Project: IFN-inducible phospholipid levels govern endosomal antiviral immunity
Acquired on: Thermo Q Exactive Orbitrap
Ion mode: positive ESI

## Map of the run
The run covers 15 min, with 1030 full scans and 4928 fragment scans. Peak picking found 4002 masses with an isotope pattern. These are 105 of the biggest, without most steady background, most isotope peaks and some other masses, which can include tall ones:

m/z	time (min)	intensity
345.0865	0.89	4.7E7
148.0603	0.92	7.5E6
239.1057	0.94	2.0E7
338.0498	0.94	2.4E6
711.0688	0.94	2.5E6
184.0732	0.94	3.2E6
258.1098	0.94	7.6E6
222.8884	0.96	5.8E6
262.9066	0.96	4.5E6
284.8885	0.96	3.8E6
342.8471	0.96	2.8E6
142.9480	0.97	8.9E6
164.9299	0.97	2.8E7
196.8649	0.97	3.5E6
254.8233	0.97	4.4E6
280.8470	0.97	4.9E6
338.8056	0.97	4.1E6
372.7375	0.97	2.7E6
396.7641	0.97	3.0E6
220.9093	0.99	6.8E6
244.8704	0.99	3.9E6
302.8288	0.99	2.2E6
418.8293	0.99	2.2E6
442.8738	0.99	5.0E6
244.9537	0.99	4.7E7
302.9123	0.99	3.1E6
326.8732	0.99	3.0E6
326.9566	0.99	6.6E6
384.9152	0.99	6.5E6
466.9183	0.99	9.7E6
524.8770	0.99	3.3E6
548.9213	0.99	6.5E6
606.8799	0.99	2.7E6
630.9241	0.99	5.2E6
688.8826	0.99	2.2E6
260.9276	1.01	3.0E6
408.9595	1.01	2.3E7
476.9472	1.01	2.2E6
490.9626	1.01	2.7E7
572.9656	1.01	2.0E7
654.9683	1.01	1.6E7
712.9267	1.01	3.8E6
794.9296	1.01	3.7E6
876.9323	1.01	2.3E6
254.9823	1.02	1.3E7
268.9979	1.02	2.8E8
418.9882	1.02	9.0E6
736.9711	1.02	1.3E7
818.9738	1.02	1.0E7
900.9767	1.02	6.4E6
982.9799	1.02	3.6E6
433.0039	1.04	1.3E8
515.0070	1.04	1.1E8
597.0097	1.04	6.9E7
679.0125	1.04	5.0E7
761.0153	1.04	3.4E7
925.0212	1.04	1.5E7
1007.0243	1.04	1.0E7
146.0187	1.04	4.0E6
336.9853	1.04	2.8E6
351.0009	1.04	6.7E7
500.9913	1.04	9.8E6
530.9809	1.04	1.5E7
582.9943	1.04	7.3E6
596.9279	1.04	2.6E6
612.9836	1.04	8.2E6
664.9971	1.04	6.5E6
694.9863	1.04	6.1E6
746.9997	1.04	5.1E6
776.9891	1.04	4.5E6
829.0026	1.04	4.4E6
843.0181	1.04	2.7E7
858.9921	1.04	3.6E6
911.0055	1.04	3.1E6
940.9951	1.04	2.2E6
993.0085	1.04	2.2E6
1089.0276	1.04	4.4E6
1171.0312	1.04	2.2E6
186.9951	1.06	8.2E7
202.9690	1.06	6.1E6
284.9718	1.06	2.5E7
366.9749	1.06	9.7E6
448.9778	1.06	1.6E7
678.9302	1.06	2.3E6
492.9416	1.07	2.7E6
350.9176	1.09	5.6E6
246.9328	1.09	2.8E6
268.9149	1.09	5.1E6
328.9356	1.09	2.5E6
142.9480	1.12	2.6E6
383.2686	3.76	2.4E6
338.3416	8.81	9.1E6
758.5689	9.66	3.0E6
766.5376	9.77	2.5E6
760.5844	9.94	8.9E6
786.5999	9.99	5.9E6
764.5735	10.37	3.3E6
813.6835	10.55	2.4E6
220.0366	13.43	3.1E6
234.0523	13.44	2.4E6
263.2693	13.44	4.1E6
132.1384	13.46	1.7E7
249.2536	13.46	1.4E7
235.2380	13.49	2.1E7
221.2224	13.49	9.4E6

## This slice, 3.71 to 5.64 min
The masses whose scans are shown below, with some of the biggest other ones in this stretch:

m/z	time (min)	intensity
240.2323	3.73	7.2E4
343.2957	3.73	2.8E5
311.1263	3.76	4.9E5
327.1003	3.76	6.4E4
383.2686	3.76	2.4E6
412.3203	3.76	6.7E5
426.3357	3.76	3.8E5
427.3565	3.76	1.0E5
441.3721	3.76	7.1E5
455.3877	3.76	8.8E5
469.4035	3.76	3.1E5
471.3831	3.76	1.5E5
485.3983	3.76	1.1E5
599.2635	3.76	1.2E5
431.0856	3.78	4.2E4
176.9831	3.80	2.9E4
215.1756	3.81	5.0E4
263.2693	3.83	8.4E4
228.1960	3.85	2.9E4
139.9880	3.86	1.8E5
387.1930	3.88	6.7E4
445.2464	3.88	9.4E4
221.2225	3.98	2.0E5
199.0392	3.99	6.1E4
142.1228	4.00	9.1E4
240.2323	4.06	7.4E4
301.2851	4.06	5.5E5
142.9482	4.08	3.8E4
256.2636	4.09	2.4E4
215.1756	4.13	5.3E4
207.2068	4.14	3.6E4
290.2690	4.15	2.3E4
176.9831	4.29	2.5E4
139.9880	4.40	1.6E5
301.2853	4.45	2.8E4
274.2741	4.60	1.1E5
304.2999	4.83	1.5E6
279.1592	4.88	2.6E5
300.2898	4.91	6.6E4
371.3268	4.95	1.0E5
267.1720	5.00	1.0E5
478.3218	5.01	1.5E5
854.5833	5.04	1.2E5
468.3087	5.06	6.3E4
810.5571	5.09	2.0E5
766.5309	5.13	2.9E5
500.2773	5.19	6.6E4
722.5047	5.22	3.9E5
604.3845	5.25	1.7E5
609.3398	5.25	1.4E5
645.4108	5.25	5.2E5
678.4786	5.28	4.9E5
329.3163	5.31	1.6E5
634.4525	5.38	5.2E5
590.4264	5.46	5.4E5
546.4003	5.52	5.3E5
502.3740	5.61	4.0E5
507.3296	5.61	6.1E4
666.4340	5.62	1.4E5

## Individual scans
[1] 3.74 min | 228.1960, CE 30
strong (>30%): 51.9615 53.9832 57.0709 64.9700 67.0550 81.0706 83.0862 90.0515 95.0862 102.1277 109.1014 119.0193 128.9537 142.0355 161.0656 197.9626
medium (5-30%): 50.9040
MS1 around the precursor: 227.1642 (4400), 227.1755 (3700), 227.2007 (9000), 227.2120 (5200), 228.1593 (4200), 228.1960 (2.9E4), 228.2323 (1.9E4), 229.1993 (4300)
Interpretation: Ion formula probably C13H26NO2+.

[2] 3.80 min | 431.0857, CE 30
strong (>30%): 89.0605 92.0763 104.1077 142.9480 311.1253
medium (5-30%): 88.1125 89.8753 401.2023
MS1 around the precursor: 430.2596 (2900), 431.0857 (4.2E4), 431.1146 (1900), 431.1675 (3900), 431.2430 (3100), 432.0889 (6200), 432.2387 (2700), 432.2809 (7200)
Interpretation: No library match. No formula scored well. Low-mass fragments fit 104.1077 C5H14NO+, 89.0605 C4H9O2+, 88.1125 C5H14N+. Often a marker: 104.1077 (choline), 89.0605 (polyethylene glycol unit); isomers are possible.

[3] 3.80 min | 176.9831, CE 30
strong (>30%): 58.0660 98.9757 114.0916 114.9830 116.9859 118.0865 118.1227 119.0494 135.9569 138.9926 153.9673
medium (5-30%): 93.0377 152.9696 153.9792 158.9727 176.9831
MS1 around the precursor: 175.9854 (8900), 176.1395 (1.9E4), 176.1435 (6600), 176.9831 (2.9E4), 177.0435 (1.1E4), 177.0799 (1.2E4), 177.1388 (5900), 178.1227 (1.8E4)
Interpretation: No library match. No formula scored well. The spectrum may be mixed.

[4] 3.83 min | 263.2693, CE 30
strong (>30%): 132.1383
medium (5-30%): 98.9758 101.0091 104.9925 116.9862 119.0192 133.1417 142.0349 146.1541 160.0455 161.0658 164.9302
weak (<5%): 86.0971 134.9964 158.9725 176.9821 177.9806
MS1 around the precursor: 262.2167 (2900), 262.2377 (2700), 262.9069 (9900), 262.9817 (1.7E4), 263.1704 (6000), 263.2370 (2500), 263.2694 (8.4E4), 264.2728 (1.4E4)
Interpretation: Likely formula C7H17NO ([2M+H]+, ion C14H35N2O2+). Class: Organonitrogen compounds. Another ion of the same compound would help confirm this.
Assigned peaks: 132.1383 C7H18NO+; 146.1541 C8H20NO+

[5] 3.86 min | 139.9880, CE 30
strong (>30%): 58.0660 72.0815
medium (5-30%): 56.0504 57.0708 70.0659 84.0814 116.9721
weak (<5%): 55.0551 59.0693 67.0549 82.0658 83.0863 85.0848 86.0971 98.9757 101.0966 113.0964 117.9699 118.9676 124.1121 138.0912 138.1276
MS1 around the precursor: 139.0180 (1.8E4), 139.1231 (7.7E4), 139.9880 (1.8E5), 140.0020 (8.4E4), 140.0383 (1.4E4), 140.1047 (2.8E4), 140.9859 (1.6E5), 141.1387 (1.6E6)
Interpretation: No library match. No formula scored well.

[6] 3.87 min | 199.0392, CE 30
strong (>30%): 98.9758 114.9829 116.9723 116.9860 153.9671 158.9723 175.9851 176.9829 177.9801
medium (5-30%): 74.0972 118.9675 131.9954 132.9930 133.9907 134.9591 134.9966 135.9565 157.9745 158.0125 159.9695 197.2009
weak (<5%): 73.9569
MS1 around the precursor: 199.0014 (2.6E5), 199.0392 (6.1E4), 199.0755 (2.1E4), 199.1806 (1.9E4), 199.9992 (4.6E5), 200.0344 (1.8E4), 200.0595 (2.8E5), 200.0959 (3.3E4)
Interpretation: Likely inorganic or metal-containing ion. The spectrum may be mixed.

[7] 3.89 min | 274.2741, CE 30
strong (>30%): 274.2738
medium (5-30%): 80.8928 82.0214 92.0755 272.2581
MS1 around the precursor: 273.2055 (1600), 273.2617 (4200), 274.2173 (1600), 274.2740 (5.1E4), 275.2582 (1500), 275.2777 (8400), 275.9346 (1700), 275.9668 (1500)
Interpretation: Ion formula probably C16H36NO2+.

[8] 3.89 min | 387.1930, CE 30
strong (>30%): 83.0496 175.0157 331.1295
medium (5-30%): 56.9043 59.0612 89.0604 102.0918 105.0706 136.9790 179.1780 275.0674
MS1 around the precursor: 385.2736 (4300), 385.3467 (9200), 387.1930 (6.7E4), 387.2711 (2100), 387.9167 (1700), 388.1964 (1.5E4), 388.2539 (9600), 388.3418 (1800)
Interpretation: Ion formula probably C21H27N2O5+. A better scan would help confirm this.
Assigned peaks: 59.0612 C2H7N2+; 83.0496 C5H7O+; 102.0918 C5H12NO+; 105.0706 C8H9+; 275.0674 C13H11N2O5+; 331.1295 C17H19N2O5+ (loss of C4H8)

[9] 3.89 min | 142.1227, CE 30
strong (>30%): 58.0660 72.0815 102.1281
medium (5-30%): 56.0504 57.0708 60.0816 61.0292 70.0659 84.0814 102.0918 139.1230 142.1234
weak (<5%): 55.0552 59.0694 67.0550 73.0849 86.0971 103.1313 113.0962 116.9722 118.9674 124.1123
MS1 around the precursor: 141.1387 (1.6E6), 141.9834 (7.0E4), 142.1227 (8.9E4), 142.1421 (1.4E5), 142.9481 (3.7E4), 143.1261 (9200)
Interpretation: Likely formula C8H15NO ([M+H]+, ion C8H16NO+). The spectrum may be mixed.
Assigned peaks: 56.0504 C3H6N+ (loss of C5H10O); 57.0708 C4H9+ (loss of C4H7NO); 58.0660 C3H8N+ (loss of C5H8O); 60.0816 C3H10N+ (loss of C5H6O); 70.0659 C4H8N+ (loss of C4H8O); 72.0815 C4H10N+ (loss of C4H6O); 84.0814 C5H10N+ (loss of C3H6O); 86.0971 C5H12N+ (loss of C3H4O); 102.0918 C5H12NO+ (loss of C3H4); 142.1234 precursor

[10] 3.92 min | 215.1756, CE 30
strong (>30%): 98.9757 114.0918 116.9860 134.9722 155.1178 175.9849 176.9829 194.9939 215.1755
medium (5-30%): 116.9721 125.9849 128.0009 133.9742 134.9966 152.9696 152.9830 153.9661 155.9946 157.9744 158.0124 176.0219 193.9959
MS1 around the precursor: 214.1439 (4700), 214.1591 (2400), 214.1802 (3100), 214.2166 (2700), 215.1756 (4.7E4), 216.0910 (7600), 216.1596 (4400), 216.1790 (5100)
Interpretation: Ion formula probably C11H23N2O2+. The call may need more than this one scan. Much of the strong signal is not assigned to this ion.

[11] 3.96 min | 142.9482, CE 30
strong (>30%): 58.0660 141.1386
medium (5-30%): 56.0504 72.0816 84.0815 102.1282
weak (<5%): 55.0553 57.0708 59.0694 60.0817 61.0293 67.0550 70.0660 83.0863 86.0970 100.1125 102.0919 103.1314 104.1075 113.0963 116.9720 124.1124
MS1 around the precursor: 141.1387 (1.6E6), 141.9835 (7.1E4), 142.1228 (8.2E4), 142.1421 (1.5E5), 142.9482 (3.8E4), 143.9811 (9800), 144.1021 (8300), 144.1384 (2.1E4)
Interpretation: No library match. No formula scored well. The spectrum may be mixed.

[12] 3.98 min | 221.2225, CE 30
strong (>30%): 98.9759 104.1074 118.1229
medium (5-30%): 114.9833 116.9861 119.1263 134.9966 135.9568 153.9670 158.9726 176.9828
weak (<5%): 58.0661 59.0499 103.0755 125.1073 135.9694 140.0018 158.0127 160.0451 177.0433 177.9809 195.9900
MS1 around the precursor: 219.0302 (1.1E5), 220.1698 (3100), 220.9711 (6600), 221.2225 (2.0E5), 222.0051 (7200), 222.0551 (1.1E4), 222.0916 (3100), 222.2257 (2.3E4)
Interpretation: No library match. No formula scored well. Low-mass fragments fit 118.1229 C6H16NO+, 104.1074 C5H14NO+. Often a marker: 104.1074 (choline); isomers are possible.

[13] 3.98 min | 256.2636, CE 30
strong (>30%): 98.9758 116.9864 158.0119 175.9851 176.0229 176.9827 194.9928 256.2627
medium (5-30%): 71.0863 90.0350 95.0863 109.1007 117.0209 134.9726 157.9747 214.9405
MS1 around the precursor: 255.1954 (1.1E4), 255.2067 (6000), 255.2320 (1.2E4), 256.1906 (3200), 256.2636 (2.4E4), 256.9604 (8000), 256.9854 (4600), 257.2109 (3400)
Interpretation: Ion formula probably C16H34NO+. Another ion of the same compound would help confirm this. Much of the strong signal is not assigned to this ion. The spectrum may be mixed.

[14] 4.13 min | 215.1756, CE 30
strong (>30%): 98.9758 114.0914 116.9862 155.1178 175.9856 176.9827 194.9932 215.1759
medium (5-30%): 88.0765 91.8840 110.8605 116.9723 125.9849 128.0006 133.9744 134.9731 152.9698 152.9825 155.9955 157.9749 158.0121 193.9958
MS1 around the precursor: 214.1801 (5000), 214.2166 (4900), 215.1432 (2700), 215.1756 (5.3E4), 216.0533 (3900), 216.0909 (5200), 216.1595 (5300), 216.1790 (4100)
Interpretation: Ion formula probably C11H23N2O2+. The call may need more than this one scan. Much of the strong signal is not assigned to this ion.

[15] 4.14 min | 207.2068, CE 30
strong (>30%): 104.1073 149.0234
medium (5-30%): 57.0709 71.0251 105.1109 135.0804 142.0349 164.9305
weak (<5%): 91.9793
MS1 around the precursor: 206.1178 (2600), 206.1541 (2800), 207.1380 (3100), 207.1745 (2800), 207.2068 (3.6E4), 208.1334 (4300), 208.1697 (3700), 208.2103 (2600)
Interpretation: Ion formula probably C10H27N2O2+.
Assigned peaks: 57.0709 C4H9+; 104.1073 C5H14NO+

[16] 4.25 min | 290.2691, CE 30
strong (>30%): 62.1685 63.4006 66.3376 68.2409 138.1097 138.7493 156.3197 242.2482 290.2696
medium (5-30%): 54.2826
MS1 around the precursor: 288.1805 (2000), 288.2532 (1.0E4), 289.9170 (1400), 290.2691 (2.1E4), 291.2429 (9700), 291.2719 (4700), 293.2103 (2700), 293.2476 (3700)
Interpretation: Ion formula probably C16H36NO3+. A better scan would help confirm this. Much of the strong signal is not assigned to this ion.

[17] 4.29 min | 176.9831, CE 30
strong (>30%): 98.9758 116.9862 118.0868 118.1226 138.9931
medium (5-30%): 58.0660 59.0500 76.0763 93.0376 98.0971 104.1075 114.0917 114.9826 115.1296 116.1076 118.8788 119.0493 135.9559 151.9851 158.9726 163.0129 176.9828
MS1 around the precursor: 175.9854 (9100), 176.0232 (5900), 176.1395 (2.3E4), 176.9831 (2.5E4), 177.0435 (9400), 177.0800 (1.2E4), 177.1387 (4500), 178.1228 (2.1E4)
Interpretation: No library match. No formula scored well. The spectrum may be mixed.

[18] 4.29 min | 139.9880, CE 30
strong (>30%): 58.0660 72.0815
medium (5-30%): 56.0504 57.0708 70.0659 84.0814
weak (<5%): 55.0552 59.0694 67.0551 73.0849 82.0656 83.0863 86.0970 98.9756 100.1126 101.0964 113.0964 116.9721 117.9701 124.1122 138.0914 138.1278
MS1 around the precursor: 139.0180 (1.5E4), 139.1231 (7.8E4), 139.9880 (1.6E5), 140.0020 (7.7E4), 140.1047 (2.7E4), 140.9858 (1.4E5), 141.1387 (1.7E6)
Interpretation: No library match. No formula scored well.

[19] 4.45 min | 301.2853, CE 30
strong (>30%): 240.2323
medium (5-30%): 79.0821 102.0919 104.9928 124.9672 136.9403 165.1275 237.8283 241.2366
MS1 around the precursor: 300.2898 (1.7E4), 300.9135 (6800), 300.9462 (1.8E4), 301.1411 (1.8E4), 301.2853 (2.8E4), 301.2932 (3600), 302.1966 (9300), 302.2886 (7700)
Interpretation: [M+H]+ of C17H36N2O2; probably lauramidopropyl dimethylamine oxide, CCCCCCCCCCCC(=O)NCCC[N+](C)(C)[O-] or a near isomer. A better scan would help confirm this. The spectrum may be mixed.
Assigned peaks: 102.0919 C5H12NO+; 165.1275 C11H17O+; 240.2323 C15H30NO+ (loss of C2H7NO)

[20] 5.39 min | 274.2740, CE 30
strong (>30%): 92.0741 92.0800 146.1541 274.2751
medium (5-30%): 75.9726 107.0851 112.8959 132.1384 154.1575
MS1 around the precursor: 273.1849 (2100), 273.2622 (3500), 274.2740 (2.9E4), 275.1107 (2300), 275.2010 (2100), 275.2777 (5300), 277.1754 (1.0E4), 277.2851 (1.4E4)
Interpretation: The ion is C16H36NO2+. A better scan would help confirm this.

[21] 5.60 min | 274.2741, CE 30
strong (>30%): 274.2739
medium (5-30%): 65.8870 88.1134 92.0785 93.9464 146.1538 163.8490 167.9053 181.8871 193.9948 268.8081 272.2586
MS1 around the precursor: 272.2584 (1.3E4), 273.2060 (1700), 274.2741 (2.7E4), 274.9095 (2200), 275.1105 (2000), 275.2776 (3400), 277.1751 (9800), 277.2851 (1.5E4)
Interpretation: The ion is C16H36NO2+.

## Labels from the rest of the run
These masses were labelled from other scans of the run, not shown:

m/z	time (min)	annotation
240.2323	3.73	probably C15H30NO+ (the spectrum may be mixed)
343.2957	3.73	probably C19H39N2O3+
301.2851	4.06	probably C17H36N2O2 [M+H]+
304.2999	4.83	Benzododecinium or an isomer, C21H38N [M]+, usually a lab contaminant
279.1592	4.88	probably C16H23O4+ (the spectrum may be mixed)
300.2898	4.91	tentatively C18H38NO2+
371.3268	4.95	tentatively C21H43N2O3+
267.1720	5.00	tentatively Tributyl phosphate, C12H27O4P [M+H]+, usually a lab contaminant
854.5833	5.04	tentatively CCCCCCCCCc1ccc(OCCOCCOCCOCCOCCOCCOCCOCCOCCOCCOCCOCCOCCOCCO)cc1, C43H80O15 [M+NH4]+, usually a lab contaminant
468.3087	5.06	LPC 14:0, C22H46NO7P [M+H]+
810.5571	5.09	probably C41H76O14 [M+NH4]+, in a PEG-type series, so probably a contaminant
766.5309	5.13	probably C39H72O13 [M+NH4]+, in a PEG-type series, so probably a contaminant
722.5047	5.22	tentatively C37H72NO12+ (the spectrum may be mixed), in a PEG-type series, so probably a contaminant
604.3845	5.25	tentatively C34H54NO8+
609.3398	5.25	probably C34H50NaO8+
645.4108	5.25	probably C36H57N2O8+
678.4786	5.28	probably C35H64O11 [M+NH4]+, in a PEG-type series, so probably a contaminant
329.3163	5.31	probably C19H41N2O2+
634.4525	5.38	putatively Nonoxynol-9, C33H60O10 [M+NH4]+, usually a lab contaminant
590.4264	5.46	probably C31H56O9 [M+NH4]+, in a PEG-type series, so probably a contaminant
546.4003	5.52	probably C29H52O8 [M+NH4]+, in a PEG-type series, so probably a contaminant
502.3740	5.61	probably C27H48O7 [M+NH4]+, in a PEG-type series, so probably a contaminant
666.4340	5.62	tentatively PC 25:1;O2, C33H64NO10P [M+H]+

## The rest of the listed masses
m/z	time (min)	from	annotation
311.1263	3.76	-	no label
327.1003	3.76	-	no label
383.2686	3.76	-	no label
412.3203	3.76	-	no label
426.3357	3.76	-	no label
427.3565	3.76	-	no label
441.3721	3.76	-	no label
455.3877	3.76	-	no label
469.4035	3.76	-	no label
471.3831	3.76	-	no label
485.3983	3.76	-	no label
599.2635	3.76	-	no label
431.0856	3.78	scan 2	no label
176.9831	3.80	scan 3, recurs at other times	no label (perhaps background, or a peak's tail)
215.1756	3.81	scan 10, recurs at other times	tentatively C11H23N2O2+ (the spectrum may be mixed) (perhaps background, or a peak's tail)
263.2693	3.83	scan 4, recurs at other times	probably C7H17NO [2M+H]+ (perhaps background, or a peak's tail)
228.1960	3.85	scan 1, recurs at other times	tentatively C13H26NO2+ (perhaps background, or a peak's tail)
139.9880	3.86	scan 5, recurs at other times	no label (perhaps background, or a peak's tail)
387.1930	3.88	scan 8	tentatively C21H27N2O5+
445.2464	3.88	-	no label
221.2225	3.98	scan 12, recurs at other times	no label (perhaps background, or a peak's tail)
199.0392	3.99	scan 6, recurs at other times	probably an inorganic or metal-containing ion (perhaps background, or a peak's tail)
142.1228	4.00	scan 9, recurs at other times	probably C8H15NO [M+H]+ (the spectrum may be mixed) (perhaps background, or a peak's tail)
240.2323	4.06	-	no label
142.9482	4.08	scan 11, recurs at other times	no label (perhaps background, or a peak's tail)
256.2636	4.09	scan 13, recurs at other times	tentatively C16H34NO+ (the spectrum may be mixed) (perhaps background, or a peak's tail)
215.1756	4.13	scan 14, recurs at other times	tentatively C11H23N2O2+ (the spectrum may be mixed) (perhaps background, or a peak's tail)
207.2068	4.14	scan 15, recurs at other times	tentatively C10H27N2O2+ (perhaps background, or a peak's tail)
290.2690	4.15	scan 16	tentatively C16H36NO3+ (the spectrum may be mixed)
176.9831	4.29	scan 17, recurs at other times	no label (perhaps background, or a peak's tail)
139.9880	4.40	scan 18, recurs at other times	no label (perhaps background, or a peak's tail)
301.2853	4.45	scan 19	likely lauramidopropyl dimethylamine oxide or an isomer, C17H36N2O2 [M+H]+ (the spectrum may be mixed), usually a lab contaminant
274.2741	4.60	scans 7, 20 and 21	tentatively C16H36NO2+
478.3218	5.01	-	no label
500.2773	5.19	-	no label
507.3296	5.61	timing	probably [M+Na]+ of the molecule that gives 502.3740 (C27H48O7), in a PEG-type series, so probably a contaminant

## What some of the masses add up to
- At 5.61 min, 2 masses probably come from one molecule, C27H48O7, in a PEG-type series, so probably a contaminant: 502.3740 [M+NH4]+ and 507.3296 [M+Na]+.